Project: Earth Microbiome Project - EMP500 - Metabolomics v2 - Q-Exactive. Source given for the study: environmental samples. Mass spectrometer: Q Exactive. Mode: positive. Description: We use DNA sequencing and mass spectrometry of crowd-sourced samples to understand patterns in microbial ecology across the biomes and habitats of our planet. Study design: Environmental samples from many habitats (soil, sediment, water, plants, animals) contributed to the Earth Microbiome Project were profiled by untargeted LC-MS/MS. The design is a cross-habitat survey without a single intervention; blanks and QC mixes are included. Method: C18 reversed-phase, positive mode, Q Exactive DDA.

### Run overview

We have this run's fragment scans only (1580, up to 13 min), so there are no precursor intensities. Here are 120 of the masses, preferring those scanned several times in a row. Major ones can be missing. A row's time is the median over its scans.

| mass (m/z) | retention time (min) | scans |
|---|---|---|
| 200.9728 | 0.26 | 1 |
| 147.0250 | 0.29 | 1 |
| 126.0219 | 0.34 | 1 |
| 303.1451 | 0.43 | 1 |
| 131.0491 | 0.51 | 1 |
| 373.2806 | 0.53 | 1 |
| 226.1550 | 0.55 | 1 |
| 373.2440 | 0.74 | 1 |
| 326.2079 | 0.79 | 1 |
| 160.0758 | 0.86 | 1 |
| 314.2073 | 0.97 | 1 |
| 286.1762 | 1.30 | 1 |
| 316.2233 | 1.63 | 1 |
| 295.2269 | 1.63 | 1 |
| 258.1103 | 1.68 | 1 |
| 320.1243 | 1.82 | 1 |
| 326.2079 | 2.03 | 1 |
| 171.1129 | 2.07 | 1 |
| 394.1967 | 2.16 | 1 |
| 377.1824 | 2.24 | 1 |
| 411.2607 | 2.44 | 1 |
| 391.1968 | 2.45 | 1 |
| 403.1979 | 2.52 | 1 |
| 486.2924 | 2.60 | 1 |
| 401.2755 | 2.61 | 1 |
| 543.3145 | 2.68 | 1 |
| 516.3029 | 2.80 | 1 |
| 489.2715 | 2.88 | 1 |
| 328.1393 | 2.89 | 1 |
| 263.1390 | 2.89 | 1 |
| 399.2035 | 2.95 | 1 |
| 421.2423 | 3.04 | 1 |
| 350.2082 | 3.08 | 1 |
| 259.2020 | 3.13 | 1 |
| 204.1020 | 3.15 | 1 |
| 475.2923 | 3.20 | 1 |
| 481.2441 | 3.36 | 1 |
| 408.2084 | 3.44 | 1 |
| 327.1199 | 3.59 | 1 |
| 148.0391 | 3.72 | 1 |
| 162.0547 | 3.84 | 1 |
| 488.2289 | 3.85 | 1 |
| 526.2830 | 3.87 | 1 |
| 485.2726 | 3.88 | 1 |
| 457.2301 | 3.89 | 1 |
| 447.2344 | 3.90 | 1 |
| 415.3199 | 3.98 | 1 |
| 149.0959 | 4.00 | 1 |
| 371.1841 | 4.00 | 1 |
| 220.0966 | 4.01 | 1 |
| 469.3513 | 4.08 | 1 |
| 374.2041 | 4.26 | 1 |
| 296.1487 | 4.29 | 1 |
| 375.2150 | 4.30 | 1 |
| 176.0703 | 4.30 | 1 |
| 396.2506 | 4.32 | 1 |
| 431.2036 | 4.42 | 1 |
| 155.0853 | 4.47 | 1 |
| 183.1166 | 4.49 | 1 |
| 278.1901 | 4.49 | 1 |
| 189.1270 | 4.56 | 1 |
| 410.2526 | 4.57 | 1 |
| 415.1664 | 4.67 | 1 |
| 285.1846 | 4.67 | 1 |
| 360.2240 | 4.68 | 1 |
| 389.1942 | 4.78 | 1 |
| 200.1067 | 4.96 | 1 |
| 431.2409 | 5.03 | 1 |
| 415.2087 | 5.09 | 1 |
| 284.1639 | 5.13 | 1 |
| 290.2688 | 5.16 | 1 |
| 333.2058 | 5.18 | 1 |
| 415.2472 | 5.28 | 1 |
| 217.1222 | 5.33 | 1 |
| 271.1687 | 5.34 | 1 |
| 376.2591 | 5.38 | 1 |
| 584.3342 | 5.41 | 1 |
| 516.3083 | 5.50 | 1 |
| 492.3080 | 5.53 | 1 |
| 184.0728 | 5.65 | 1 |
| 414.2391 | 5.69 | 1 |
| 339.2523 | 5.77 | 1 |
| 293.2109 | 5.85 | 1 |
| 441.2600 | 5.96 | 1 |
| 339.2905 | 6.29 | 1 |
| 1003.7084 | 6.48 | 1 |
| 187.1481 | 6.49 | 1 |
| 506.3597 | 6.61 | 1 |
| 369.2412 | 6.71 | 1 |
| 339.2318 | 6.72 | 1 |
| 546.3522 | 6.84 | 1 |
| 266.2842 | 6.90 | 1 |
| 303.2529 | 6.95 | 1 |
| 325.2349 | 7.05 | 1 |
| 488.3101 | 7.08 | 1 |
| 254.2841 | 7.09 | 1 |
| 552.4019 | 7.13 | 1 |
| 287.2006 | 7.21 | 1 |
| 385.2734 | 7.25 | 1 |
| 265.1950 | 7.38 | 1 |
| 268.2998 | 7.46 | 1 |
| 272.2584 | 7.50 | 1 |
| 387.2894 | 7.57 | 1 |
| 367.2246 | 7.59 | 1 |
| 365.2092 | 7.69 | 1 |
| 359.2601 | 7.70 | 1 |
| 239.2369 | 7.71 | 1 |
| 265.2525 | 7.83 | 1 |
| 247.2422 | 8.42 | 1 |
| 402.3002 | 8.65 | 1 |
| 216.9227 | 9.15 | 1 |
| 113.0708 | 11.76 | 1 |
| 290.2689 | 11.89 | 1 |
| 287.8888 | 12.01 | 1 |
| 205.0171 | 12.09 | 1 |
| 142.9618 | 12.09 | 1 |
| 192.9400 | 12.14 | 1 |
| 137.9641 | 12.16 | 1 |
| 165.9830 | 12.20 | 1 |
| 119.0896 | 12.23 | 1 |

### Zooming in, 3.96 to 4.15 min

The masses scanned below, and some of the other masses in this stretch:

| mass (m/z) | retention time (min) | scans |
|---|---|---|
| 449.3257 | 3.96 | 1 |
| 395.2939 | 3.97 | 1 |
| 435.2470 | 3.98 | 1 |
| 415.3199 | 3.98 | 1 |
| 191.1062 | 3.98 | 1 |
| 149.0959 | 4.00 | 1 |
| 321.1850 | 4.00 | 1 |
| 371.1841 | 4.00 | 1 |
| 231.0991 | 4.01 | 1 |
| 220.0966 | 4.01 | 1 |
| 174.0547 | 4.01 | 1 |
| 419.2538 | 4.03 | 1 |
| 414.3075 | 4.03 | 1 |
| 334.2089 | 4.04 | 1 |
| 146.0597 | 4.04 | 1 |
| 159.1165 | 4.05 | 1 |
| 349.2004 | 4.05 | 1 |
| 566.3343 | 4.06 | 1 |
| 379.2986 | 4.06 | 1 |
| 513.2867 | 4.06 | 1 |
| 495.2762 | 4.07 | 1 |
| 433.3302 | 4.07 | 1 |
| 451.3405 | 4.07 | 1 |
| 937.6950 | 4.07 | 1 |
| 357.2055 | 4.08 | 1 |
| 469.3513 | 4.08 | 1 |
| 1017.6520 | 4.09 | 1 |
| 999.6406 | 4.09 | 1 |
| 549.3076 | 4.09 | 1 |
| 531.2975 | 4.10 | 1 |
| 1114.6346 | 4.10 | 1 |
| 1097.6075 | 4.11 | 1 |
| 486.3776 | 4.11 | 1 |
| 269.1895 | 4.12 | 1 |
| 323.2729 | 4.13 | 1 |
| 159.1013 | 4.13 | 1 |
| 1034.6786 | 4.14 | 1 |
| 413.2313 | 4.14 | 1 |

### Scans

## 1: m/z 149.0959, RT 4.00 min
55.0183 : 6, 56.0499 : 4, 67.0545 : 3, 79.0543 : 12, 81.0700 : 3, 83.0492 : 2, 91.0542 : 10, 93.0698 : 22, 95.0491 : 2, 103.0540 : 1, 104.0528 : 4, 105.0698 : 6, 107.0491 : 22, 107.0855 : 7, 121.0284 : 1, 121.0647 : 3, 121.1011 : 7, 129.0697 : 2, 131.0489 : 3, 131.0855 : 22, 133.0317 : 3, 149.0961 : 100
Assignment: The ion is C10H13O+. Confidence 1.00.
Peaks:
m/z 149.0961 C10H13O+ (precursor)
m/z 131.0855 C10H11+ (H2O lost)
m/z 121.1011 C9H13+ (CO lost)
m/z 121.0647 C8H9O+ (C2H4 lost)
m/z 107.0855 C8H11+ (C2H2O lost)
m/z 107.0491 C7H7O+ (C3H6 lost)
m/z 105.0698 C8H9+ (C2H4O lost)
m/z 103.0540 C8H7+ (C2H6O lost)
m/z 95.0491 C6H7O+ (C4H6 lost)
m/z 93.0698 C7H9+ (C3H4O lost)
m/z 91.0542 C7H7+ (C3H6O lost)
m/z 83.0492 C5H7O+ (C5H6 lost)
m/z 81.0700 C6H9+ (C4H4O lost)
m/z 79.0543 C6H7+ (C4H6O lost)
m/z 67.0545 C5H7+ (C5H6O lost)
m/z 55.0183 C3H3O+ (C7H10 lost)

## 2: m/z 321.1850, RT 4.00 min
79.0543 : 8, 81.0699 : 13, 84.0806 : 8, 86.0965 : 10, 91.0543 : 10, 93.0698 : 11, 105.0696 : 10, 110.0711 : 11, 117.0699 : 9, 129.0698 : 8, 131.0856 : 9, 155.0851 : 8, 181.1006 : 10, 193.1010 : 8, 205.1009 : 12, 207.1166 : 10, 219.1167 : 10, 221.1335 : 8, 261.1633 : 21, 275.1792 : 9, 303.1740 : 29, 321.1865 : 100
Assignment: Precursor loses H2O to 303.1740, CH2O2 to 275.1792, C2H4O2 to 261.1633. By mass alone: 155.0851 C12H11+, 131.0856 C10H11+, 129.0698 C10H9+, 117.0699 C9H9+, 110.0711 C5H8N3+, 105.0696 C8H9+, 93.0698 C7H9+, 91.0543 C7H7+, 86.0965 C5H12N+, 84.0806 C5H10N+, 81.0699 C6H9+, 79.0543 C6H7+.

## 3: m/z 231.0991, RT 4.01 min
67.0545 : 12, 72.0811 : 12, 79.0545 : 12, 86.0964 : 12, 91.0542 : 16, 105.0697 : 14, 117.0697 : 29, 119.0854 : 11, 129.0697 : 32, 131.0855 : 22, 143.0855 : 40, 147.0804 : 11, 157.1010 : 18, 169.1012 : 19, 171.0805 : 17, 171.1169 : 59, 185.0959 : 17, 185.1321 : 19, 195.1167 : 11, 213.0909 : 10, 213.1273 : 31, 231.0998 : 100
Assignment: By mass alone: 131.0855 C10H11+, 119.0854 C9H11+, 117.0697 C9H9+, 105.0697 C8H9+, 91.0542 C7H7+, 86.0964 C5H12N+, 79.0545 C6H7+, 72.0811 C4H10N+, 67.0545 C5H7+.

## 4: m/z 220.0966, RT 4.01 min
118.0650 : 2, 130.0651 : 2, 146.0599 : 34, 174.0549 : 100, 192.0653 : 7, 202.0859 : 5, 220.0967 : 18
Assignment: The ion is C12H14NO3+. Confidence 1.00.
Peaks:
m/z 220.0967 C12H14NO3+ (precursor)
m/z 202.0859 C12H12NO2+ (H2O lost)
m/z 192.0653 C10H10NO3+ (C2H4 lost)
m/z 174.0549 C10H8NO2+ (C2H6O lost)
m/z 146.0599 C9H8NO+ (C3H6O2 lost)

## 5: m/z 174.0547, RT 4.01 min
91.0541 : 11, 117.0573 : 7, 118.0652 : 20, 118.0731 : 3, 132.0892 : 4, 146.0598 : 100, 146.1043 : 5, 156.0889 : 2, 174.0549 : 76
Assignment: The ion is C10H8NO2+. Confidence 1.00.
Peaks:
m/z 174.0549 C10H8NO2+ (precursor)
m/z 146.0598 C9H8NO+ (CO lost)
m/z 118.0652 C8H8N+ (C2O2 lost)
m/z 91.0541 C7H7+ (C3HNO2 lost)

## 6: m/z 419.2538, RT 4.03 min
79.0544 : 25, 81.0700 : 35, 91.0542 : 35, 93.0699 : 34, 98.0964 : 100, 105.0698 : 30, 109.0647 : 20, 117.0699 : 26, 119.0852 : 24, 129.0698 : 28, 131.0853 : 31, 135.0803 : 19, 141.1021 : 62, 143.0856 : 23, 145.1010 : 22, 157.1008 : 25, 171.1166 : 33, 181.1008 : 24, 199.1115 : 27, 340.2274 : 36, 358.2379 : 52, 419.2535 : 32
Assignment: Best ion formula, uncertain: C23H35N2O5+. Confidence 0.80.
Peaks:
m/z 419.2535 C23H35N2O5+ (precursor)
m/z 358.2379 C22H32NO3+ (CH3NO2 lost)
m/z 340.2274 C22H30NO2+ (CH5NO3 lost)
m/z 199.1115 C14H15O+
m/z 181.1008 C14H13+
m/z 171.1166 C13H15+
m/z 157.1008 C12H13+
m/z 145.1010 C11H13+
m/z 143.0856 C11H11+
m/z 141.1021 C7H13N2O+
m/z 135.0803 C9H11O+
m/z 131.0853 C10H11+
m/z 129.0698 C10H9+
m/z 119.0852 C9H11+
m/z 117.0699 C9H9+
m/z 109.0647 C7H9O+
m/z 105.0698 C8H9+
m/z 98.0964 C6H12N+
m/z 93.0699 C7H9+
m/z 91.0542 C7H7+
m/z 81.0700 C6H9+
m/z 79.0544 C6H7+

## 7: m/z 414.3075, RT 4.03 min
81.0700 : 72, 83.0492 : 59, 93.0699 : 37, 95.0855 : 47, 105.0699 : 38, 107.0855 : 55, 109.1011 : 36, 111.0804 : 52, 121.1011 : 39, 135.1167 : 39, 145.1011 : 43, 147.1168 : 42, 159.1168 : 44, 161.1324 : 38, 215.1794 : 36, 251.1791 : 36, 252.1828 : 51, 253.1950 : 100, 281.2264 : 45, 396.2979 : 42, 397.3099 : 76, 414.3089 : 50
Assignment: Precursor loses H2O to 396.2979. By mass alone: 161.1324 C12H17+, 159.1168 C12H15+, 147.1168 C11H15+, 145.1011 C11H13+, 135.1167 C10H15+, 121.1011 C9H13+, 111.0804 C7H11O+, 109.1011 C8H13+, 107.0855 C8H11+, 105.0699 C8H9+, 95.0855 C7H11+, 93.0699 C7H9+, 83.0492 C5H7O+, 81.0700 C6H9+.

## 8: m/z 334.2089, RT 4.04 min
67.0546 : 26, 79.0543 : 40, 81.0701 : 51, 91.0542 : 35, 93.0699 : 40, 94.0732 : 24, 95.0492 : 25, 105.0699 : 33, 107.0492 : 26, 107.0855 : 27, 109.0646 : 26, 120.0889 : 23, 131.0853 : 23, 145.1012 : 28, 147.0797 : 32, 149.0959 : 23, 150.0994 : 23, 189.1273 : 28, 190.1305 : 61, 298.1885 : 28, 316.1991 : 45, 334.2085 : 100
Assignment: The ion is C20H29O4+. What was isolated is the M+1 isotope of that ion. Confidence 0.96.

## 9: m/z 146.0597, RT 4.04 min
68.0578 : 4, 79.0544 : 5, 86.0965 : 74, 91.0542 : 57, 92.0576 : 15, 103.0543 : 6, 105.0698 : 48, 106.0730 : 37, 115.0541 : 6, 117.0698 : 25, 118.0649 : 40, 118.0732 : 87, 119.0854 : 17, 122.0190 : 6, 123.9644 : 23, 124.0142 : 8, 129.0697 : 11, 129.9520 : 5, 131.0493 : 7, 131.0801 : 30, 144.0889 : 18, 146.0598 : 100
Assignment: The ion is C9H8NO+. May be an in-source fragment.

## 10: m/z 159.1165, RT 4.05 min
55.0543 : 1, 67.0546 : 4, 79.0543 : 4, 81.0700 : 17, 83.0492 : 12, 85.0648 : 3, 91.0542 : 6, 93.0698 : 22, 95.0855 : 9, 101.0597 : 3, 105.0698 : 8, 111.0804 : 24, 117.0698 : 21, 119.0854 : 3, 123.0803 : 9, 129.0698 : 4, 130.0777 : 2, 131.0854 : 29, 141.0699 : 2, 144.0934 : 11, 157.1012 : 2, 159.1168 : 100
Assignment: The ion is C12H15+. Confidence 1.00.
Peaks:
m/z 159.1168 C12H15+ (precursor)
m/z 144.0934 C11H12+•
m/z 131.0854 C10H11+ (C2H4 lost)
m/z 129.0698 C10H9+ (C2H6 lost)
m/z 119.0854 C9H11+ (C3H4 lost)
m/z 117.0698 C9H9+ (C3H6 lost)
m/z 105.0698 C8H9+ (C4H6 lost)
m/z 95.0855 C7H11+ (C5H4 lost)
m/z 93.0698 C7H9+ (C5H6 lost)
m/z 91.0542 C7H7+ (C5H8 lost)
m/z 81.0700 C6H9+ (C6H6 lost)
m/z 79.0543 C6H7+ (C6H8 lost)
m/z 67.0546 C5H7+ (C7H8 lost)
m/z 55.0543 C4H7+

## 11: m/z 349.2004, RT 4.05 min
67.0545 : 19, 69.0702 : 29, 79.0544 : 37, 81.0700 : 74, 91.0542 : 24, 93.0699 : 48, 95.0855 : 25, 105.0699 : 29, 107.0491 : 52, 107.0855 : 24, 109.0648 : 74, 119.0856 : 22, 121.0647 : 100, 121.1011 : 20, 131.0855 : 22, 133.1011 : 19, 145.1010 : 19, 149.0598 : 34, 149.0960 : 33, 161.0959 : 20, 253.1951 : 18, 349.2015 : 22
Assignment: Ion C20H29O5+, likely [M+H]+ of C20H28O5; structure open. Confidence 0.82.
Peaks:
m/z 349.2015 C20H29O5+ (precursor)
m/z 253.1951 C19H25+ (CH4O5 lost)
m/z 161.0959 C11H13O+
m/z 149.0960 C10H13O+
m/z 149.0598 C9H9O2+
m/z 145.1010 C11H13+
m/z 133.1011 C10H13+
m/z 131.0855 C10H11+
m/z 121.1011 C9H13+
m/z 121.0647 C8H9O+
m/z 119.0856 C9H11+
m/z 109.0648 C7H9O+
m/z 107.0855 C8H11+
m/z 107.0491 C7H7O+
m/z 105.0699 C8H9+
m/z 95.0855 C7H11+
m/z 93.0699 C7H9+
m/z 91.0542 C7H7+
m/z 81.0700 C6H9+
m/z 79.0544 C6H7+
m/z 69.0702 C5H9+
m/z 67.0545 C5H7+

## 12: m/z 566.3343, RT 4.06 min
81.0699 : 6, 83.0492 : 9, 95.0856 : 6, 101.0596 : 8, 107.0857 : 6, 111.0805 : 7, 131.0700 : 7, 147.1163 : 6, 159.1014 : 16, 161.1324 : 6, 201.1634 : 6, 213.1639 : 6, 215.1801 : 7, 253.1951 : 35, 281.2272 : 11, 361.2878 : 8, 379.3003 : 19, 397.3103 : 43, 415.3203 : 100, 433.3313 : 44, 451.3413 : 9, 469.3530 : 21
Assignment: The ion is C27H52NO9S+.

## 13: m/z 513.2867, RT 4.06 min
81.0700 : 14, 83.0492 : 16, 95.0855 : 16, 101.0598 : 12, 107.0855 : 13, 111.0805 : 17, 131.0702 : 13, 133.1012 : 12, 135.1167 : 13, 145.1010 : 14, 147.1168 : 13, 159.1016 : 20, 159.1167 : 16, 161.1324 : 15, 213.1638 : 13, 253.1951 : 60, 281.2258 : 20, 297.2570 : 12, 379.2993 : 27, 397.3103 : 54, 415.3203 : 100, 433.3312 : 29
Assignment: Tentatively 5beta-scymnol sulfate, CC(CCC(O)C(CO)COS(=O)(=O)O)C1CCC2C3C(O)CC4CC(O)CCC4(C)C3CC(O)C12C or a related isomer (C27H48O9S, [M+H-2H2O]+). Confidence 0.50.
Peaks:
m/z 433.3312 C27H45O4+ (SO3 lost)
m/z 415.3203 C27H43O3+ (H2O4S lost)
m/z 297.2570 C22H33+
m/z 281.2258 C21H29+
m/z 253.1951 C19H25+
m/z 213.1638 C16H21+
m/z 161.1324 C12H17+
m/z 159.1167 C12H15+
m/z 159.1016 C8H15O3+
m/z 147.1168 C11H15+
m/z 145.1010 C11H13+
m/z 135.1167 C10H15+
m/z 133.1012 C10H13+
m/z 131.0702 C6H11O3+
m/z 111.0805 C7H11O+
m/z 107.0855 C8H11+
m/z 101.0598 C5H9O2+
m/z 95.0855 C7H11+
m/z 83.0492 C5H7O+
m/z 81.0700 C6H9+
Chance of each structure for C27H48O9S [M+H-2H2O]+:
5beta-scymnol sulfate, CC(CCC(O)C(CO)COS(=O)(=O)O)C1CCC2C3C(O)CC4CC(O)CCC4(C)C3CC(O)C12C, p=0.39
none of these, p=0.61

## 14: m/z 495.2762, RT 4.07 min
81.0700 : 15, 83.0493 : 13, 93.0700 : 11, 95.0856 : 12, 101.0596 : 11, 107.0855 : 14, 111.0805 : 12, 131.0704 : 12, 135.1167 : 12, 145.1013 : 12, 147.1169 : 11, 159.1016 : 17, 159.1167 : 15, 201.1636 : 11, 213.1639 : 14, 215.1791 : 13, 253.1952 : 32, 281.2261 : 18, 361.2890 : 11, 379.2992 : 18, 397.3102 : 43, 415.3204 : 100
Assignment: Ion C27H43O6S+, likely [M+H-2H2O]+ of C27H46O8S; structure open. Confidence 0.76. Likely class: Steroids and steroid derivatives.
Peaks:
m/z 415.3204 C27H43O3+ (SO3 lost)
m/z 397.3102 C27H41O2+ (H2O4S lost)
m/z 281.2261 C21H29+
m/z 253.1952 C19H25+
m/z 215.1791 C16H23+
m/z 213.1639 C16H21+
m/z 201.1636 C15H21+
m/z 159.1167 C12H15+
m/z 159.1016 C8H15O3+
m/z 147.1169 C11H15+
m/z 145.1013 C11H13+
m/z 135.1167 C10H15+
m/z 131.0704 C6H11O3+
m/z 111.0805 C7H11O+
m/z 107.0855 C8H11+
m/z 101.0596 C5H9O2+
m/z 95.0856 C7H11+
m/z 93.0700 C7H9+
m/z 83.0493 C5H7O+
m/z 81.0700 C6H9+
Chance of each structure for C27H46O8S [M+H-2H2O]+:
CC(CCC1OCC1COS(=O)(=O)O)C1CCC2C3C(O)CC4CC(O)CCC4(C)C3CC(O)C12C (in silico), p=0.08
CC(COS(=O)(=O)O)C(=O)CCC(C)C1CCC2C3C(O)CC4CC(O)CCC4(C)C3CC(O)C12C (in silico), p=0.03
none of these, p=0.89

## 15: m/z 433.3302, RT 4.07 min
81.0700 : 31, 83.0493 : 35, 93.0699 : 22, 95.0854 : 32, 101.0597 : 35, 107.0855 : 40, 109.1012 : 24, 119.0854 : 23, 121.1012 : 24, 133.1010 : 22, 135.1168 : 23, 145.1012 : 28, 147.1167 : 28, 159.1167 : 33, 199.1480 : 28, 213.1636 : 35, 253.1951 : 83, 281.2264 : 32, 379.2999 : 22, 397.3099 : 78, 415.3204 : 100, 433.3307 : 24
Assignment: The ion is C27H45O4+. Confidence 1.00.
Peaks:
m/z 433.3307 C27H45O4+ (precursor)
m/z 415.3204 C27H43O3+ (H2O lost)
m/z 397.3099 C27H41O2+ (2 H2O lost)
m/z 379.2999 C27H39O+ (3 H2O lost)
m/z 213.1636 C16H21+
m/z 199.1480 C15H19+
m/z 159.1167 C12H15+
m/z 147.1167 C11H15+
m/z 145.1012 C11H13+
m/z 135.1168 C10H15+
m/z 133.1010 C10H13+
m/z 121.1012 C9H13+
m/z 119.0854 C9H11+
m/z 109.1012 C8H13+
m/z 107.0855 C8H11+
m/z 101.0597 C5H9O2+
m/z 95.0854 C7H11+
m/z 93.0699 C7H9+
m/z 83.0493 C5H7O+
m/z 81.0700 C6H9+

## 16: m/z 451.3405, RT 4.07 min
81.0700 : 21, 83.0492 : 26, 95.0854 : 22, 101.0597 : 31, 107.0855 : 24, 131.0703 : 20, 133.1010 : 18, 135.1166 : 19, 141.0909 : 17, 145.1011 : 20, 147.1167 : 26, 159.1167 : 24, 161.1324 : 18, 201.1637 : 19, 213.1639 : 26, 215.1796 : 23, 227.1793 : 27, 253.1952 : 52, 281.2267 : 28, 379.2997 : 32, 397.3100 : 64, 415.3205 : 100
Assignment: Best ion formula, uncertain: C27H47O5+. Confidence 0.80.
Peaks:
m/z 415.3205 C27H43O3+ (2 H2O lost)
m/z 397.3100 C27H41O2+ (3 H2O lost)
m/z 379.2997 C27H39O+
m/z 227.1793 C17H23+
m/z 215.1796 C16H23+
m/z 213.1639 C16H21+
m/z 201.1637 C15H21+
m/z 161.1324 C12H17+
m/z 159.1167 C12H15+
m/z 147.1167 C11H15+
m/z 145.1011 C11H13+
m/z 141.0909 C8H13O2+
m/z 135.1166 C10H15+
m/z 133.1010 C10H13+
m/z 131.0703 C6H11O3+
m/z 107.0855 C8H11+
m/z 101.0597 C5H9O2+
m/z 95.0854 C7H11+
m/z 83.0492 C5H7O+
m/z 81.0700 C6H9+

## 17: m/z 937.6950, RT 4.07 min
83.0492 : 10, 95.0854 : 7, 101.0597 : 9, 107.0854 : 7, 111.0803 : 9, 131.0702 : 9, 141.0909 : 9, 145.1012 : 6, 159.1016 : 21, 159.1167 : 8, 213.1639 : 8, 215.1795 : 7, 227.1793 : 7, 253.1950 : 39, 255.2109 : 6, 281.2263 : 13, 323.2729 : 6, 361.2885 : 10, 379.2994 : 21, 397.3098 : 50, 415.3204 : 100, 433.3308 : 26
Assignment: By mass alone: 159.1167 C12H15+, 159.1016 C8H15O3+, 145.1012 C11H13+, 141.0909 C8H13O2+, 131.0702 C6H11O3+, 111.0803 C7H11O+, 107.0854 C8H11+, 101.0597 C5H9O2+, 95.0854 C7H11+, 83.0492 C5H7O+.

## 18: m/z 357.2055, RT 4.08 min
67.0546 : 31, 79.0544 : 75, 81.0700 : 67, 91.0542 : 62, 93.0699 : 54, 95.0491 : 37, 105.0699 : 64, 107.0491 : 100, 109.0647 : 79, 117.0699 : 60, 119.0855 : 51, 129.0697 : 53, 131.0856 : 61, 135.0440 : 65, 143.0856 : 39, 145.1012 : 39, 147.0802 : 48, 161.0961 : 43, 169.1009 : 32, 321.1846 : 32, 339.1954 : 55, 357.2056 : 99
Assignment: The ion is C22H29O4+. Confidence 0.94.
Peaks:
m/z 357.2056 C22H29O4+ (precursor)
m/z 339.1954 C22H27O3+ (H2O lost)
m/z 321.1846 C22H25O2+ (2 H2O lost)
m/z 169.1009 C13H13+
m/z 161.0961 C11H13O+
m/z 147.0802 C10H11O+
m/z 145.1012 C11H13+
m/z 143.0856 C11H11+
m/z 135.0440 C8H7O2+
m/z 131.0856 C10H11+
m/z 129.0697 C10H9+
m/z 119.0855 C9H11+
m/z 117.0699 C9H9+
m/z 109.0647 C7H9O+
m/z 107.0491 C7H7O+
m/z 105.0699 C8H9+
m/z 95.0491 C6H7O+
m/z 93.0699 C7H9+
m/z 91.0542 C7H7+
m/z 81.0700 C6H9+
m/z 79.0544 C6H7+
m/z 67.0546 C5H7+

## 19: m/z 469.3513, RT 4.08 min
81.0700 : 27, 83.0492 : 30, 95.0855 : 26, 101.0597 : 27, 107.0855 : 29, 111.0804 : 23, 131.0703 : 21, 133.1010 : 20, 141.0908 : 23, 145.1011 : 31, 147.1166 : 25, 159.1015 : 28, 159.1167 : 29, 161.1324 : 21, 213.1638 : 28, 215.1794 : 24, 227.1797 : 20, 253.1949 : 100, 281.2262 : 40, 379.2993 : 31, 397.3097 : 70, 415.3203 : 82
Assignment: Level 3: related to the [M+H]+ ion of a known compound, CC(CCC(O)CCO)C1CCC2C3C(O)CC4CC(O)CCC4(C)C3CC(O)C12C, with +CH2O (+30.0106 Da). Likely C27H48O6, observed as [M+H]+. The scaffold is a hypothesis.
Peaks:
m/z 415.3203 C27H43O3+ (3 H2O lost)
m/z 397.3097 C27H41O2+
m/z 379.2993 C27H39O+
m/z 253.1949 C19H25+
m/z 227.1797 C17H23+
m/z 215.1794 C16H23+
m/z 213.1638 C16H21+
m/z 161.1324 C12H17+
m/z 159.1167 C12H15+
m/z 147.1166 C11H15+
m/z 145.1011 C11H13+
m/z 133.1010 C10H13+
m/z 107.0855 C8H11+
m/z 95.0855 C7H11+

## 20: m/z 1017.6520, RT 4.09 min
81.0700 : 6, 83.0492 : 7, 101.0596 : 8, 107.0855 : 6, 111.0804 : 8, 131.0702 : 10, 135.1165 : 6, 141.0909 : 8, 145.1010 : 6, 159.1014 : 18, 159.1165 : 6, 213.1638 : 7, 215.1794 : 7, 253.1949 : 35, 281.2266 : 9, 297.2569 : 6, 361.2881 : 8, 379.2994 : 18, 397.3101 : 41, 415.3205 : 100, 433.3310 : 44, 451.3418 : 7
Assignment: By mass alone: 159.1165 C12H15+, 159.1014 C8H15O3+, 145.1010 C11H13+, 141.0909 C8H13O2+, 135.1165 C10H15+, 131.0702 C6H11O3+, 111.0804 C7H11O+, 107.0855 C8H11+, 101.0596 C5H9O2+, 83.0492 C5H7O+, 81.0700 C6H9+.

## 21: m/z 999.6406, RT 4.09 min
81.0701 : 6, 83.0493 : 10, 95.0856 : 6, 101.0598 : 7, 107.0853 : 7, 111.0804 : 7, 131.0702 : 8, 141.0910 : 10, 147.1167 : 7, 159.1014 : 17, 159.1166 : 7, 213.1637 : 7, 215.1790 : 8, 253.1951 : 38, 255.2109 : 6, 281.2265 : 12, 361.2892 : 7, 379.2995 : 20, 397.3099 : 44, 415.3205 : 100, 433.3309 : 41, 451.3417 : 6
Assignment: By mass alone: 159.1166 C12H15+, 159.1014 C8H15O3+, 147.1167 C11H15+, 141.0910 C8H13O2+, 131.0702 C6H11O3+, 111.0804 C7H11O+, 107.0853 C8H11+, 101.0598 C5H9O2+, 95.0856 C7H11+, 83.0493 C5H7O+, 81.0701 C6H9+.

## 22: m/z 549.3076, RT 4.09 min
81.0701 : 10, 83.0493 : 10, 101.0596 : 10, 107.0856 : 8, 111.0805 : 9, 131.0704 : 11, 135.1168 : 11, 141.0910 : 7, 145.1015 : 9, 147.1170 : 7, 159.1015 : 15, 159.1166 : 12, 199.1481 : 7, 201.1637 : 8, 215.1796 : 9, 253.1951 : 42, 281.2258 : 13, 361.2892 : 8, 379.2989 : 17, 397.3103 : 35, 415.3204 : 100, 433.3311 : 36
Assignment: Comes out with scan 13, and together they fit one molecule, C27H48O9S, as [M+H-2H2O]+ there and [M+H]+ here. So this ion is probably C27H49O9S+.

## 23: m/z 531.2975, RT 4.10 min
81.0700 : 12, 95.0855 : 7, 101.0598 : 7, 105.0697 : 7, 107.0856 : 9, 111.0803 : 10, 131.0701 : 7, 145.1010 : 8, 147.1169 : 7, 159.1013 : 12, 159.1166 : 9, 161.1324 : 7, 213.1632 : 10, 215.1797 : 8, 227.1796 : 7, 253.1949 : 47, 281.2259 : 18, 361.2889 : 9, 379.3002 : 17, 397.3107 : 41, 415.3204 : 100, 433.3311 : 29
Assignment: Appears at about the same time as scan 13, and the two masses fit one molecule, C27H48O9S, as [M+H-2H2O]+ there and [M+H-H2O]+ here. That would make the ion C27H47O8S+.
Peaks:
m/z 433.3311 C27H45O4+ (H2O4S lost)
m/z 281.2259 C21H29+
m/z 253.1949 C19H25+
m/z 227.1796 C17H23+
m/z 215.1797 C16H23+
m/z 213.1632 C16H21+
m/z 161.1324 C12H17+
m/z 159.1166 C12H15+
m/z 147.1169 C11H15+
m/z 145.1010 C11H13+
m/z 107.0856 C8H11+

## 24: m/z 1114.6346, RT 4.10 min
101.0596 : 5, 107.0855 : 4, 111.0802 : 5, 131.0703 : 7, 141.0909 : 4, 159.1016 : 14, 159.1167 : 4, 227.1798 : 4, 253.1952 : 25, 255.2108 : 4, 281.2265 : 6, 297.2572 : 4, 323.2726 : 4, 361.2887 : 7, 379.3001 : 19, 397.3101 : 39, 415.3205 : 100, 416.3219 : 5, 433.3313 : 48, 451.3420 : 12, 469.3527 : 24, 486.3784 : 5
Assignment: Appears at about the same time as scan 13, and the two masses fit one molecule, C27H48O9S, as [M+H-2H2O]+ there and [2M+NH4]+ here. That would make the ion C54H100NO18S2+.
Peaks:
m/z 433.3313 C27H45O4+
m/z 415.3205 C27H43O3+
m/z 397.3101 C27H41O2+
m/z 379.3001 C27H39O+
m/z 361.2887 C27H37+
m/z 281.2265 C21H29+
m/z 253.1952 C19H25+
m/z 159.1167 C12H15+
m/z 159.1016 C8H15O3+
m/z 131.0703 C6H11O3+
m/z 111.0802 C7H11O+
m/z 101.0596 C5H9O2+

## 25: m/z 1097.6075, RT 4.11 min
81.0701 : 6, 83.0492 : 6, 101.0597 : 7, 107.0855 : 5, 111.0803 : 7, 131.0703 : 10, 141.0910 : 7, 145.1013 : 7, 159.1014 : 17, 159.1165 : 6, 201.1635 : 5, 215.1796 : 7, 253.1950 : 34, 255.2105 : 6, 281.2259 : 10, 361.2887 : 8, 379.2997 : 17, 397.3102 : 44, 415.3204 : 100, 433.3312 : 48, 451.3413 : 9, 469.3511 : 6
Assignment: Appears at about the same time as scan 13, and together they fit one molecule, C27H48O9S, as [M+H-2H2O]+ there and [2M+H]+ here. The ion is then C54H97O18S2+.
Peaks:
m/z 433.3312 C27H45O4+
m/z 415.3204 C27H43O3+
m/z 397.3102 C27H41O2+
m/z 379.2997 C27H39O+
m/z 361.2887 C27H37+
m/z 281.2259 C21H29+
m/z 255.2105 C19H27+
m/z 253.1950 C19H25+
m/z 215.1796 C16H23+
m/z 201.1635 C15H21+
m/z 159.1165 C12H15+
m/z 159.1014 C8H15O3+
m/z 145.1013 C11H13+
m/z 141.0910 C8H13O2+
m/z 131.0703 C6H11O3+
m/z 111.0803 C7H11O+
m/z 107.0855 C8H11+
m/z 101.0597 C5H9O2+
m/z 83.0492 C5H7O+
m/z 81.0701 C6H9+

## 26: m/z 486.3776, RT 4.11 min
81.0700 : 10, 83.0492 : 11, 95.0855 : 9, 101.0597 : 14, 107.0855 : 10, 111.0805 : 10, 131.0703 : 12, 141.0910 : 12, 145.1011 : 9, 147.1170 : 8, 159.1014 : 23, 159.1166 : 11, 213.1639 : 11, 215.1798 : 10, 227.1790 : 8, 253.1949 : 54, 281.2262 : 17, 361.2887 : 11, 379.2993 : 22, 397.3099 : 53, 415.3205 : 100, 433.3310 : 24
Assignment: Appears at about the same time as scan 19, and the two masses fit one molecule, C27H48O6, as [M+H]+ there and [M+NH4]+ here. The ion is then C27H52NO6+.
Peaks:
m/z 433.3310 C27H45O4+ (2 H2O + NH3 lost)
m/z 415.3205 C27H43O3+
m/z 397.3099 C27H41O2+
m/z 253.1949 C19H25+
m/z 227.1790 C17H23+
m/z 215.1798 C16H23+
m/z 213.1639 C16H21+
m/z 159.1166 C12H15+
m/z 159.1014 C8H15O3+
m/z 147.1170 C11H15+
m/z 145.1011 C11H13+
m/z 141.0910 C8H13O2+
m/z 131.0703 C6H11O3+
m/z 111.0805 C7H11O+
m/z 107.0855 C8H11+
m/z 101.0597 C5H9O2+
m/z 95.0855 C7H11+
m/z 83.0492 C5H7O+
m/z 81.0700 C6H9+

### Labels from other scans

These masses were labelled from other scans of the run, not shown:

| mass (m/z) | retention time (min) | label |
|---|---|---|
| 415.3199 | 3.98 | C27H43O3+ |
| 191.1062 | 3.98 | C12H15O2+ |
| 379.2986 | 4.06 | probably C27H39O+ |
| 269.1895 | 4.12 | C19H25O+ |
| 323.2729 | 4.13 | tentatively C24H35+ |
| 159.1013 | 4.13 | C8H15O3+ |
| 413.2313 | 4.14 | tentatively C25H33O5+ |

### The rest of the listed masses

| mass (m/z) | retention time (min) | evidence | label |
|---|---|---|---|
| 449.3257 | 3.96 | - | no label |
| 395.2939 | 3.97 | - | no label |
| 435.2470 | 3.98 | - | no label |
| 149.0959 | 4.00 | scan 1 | C10H13O+ |
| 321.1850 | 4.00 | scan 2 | no label |
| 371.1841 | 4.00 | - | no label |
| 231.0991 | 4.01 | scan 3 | no label |
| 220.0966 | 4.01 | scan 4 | C12H14NO3+ |
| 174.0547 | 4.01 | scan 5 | C10H8NO2+ |
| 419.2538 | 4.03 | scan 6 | tentatively C23H35N2O5+ |
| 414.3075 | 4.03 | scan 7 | no label |
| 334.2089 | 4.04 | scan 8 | perhaps an isotope peak of C20H29O4+ |
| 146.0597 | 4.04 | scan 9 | probably C9H8NO+ |
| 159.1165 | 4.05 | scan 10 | C12H15+ |
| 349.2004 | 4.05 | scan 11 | probably C20H28O5 [M+H]+ |
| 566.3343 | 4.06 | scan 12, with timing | probably [M+NH4]+ of the molecule that gives 513.2867 (tentatively 5beta-scymnol sulfate or an isomer) |
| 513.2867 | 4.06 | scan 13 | tentatively 5beta-scymnol sulfate or an isomer, C27H48O9S [M+H-2H2O]+ |
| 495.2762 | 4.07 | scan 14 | probably C27H46O8S [M+H-2H2O]+ |
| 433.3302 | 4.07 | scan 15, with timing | probably [M+H-2H2O]+ of the molecule that gives 469.3513 (C27H48O6) |
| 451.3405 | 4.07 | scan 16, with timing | probably [M+H-H2O]+ of the molecule that gives 469.3513 (C27H48O6) |
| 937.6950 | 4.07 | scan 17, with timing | probably [2M+H]+ of the molecule that gives 469.3513 (C27H48O6) |
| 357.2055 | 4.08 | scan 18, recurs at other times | C22H29O4+ (perhaps background, or a peak's tail) |
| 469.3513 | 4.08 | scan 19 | probably C27H48O6 [M+H]+ |
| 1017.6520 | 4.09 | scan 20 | no label |
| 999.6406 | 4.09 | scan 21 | no label |
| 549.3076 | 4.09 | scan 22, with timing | probably [M+H]+ of the molecule that gives 513.2867 (tentatively 5beta-scymnol sulfate or an isomer) |
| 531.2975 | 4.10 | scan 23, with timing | probably [M+H-H2O]+ of the molecule that gives 513.2867 (tentatively 5beta-scymnol sulfate or an isomer) |
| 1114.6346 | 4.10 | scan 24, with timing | probably [2M+NH4]+ of the molecule that gives 513.2867 (tentatively 5beta-scymnol sulfate or an isomer) |
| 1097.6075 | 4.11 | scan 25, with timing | probably [2M+H]+ of the molecule that gives 513.2867 (tentatively 5beta-scymnol sulfate or an isomer) |
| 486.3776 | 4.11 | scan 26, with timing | probably [M+NH4]+ of the molecule that gives 469.3513 (C27H48O6) |
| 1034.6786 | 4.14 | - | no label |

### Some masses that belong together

- At 4.06 min, 6 masses probably come from one molecule, tentatively 5beta-scymnol sulfate or an isomer (C27H48O9S): 513.2867 [M+H-2H2O]+, 549.3076 [M+H]+, 566.3343 [M+NH4]+, 531.2975 [M+H-H2O]+, 1097.6075 [2M+H]+ and 1114.6346 [2M+NH4]+.
- At 4.08 min, 5 masses probably come from one molecule, C27H48O6: 469.3513 [M+H]+, 486.3776 [M+NH4]+, 451.3405 [M+H-H2O]+, 433.3302 [M+H-2H2O]+ and 937.6950 [2M+H]+.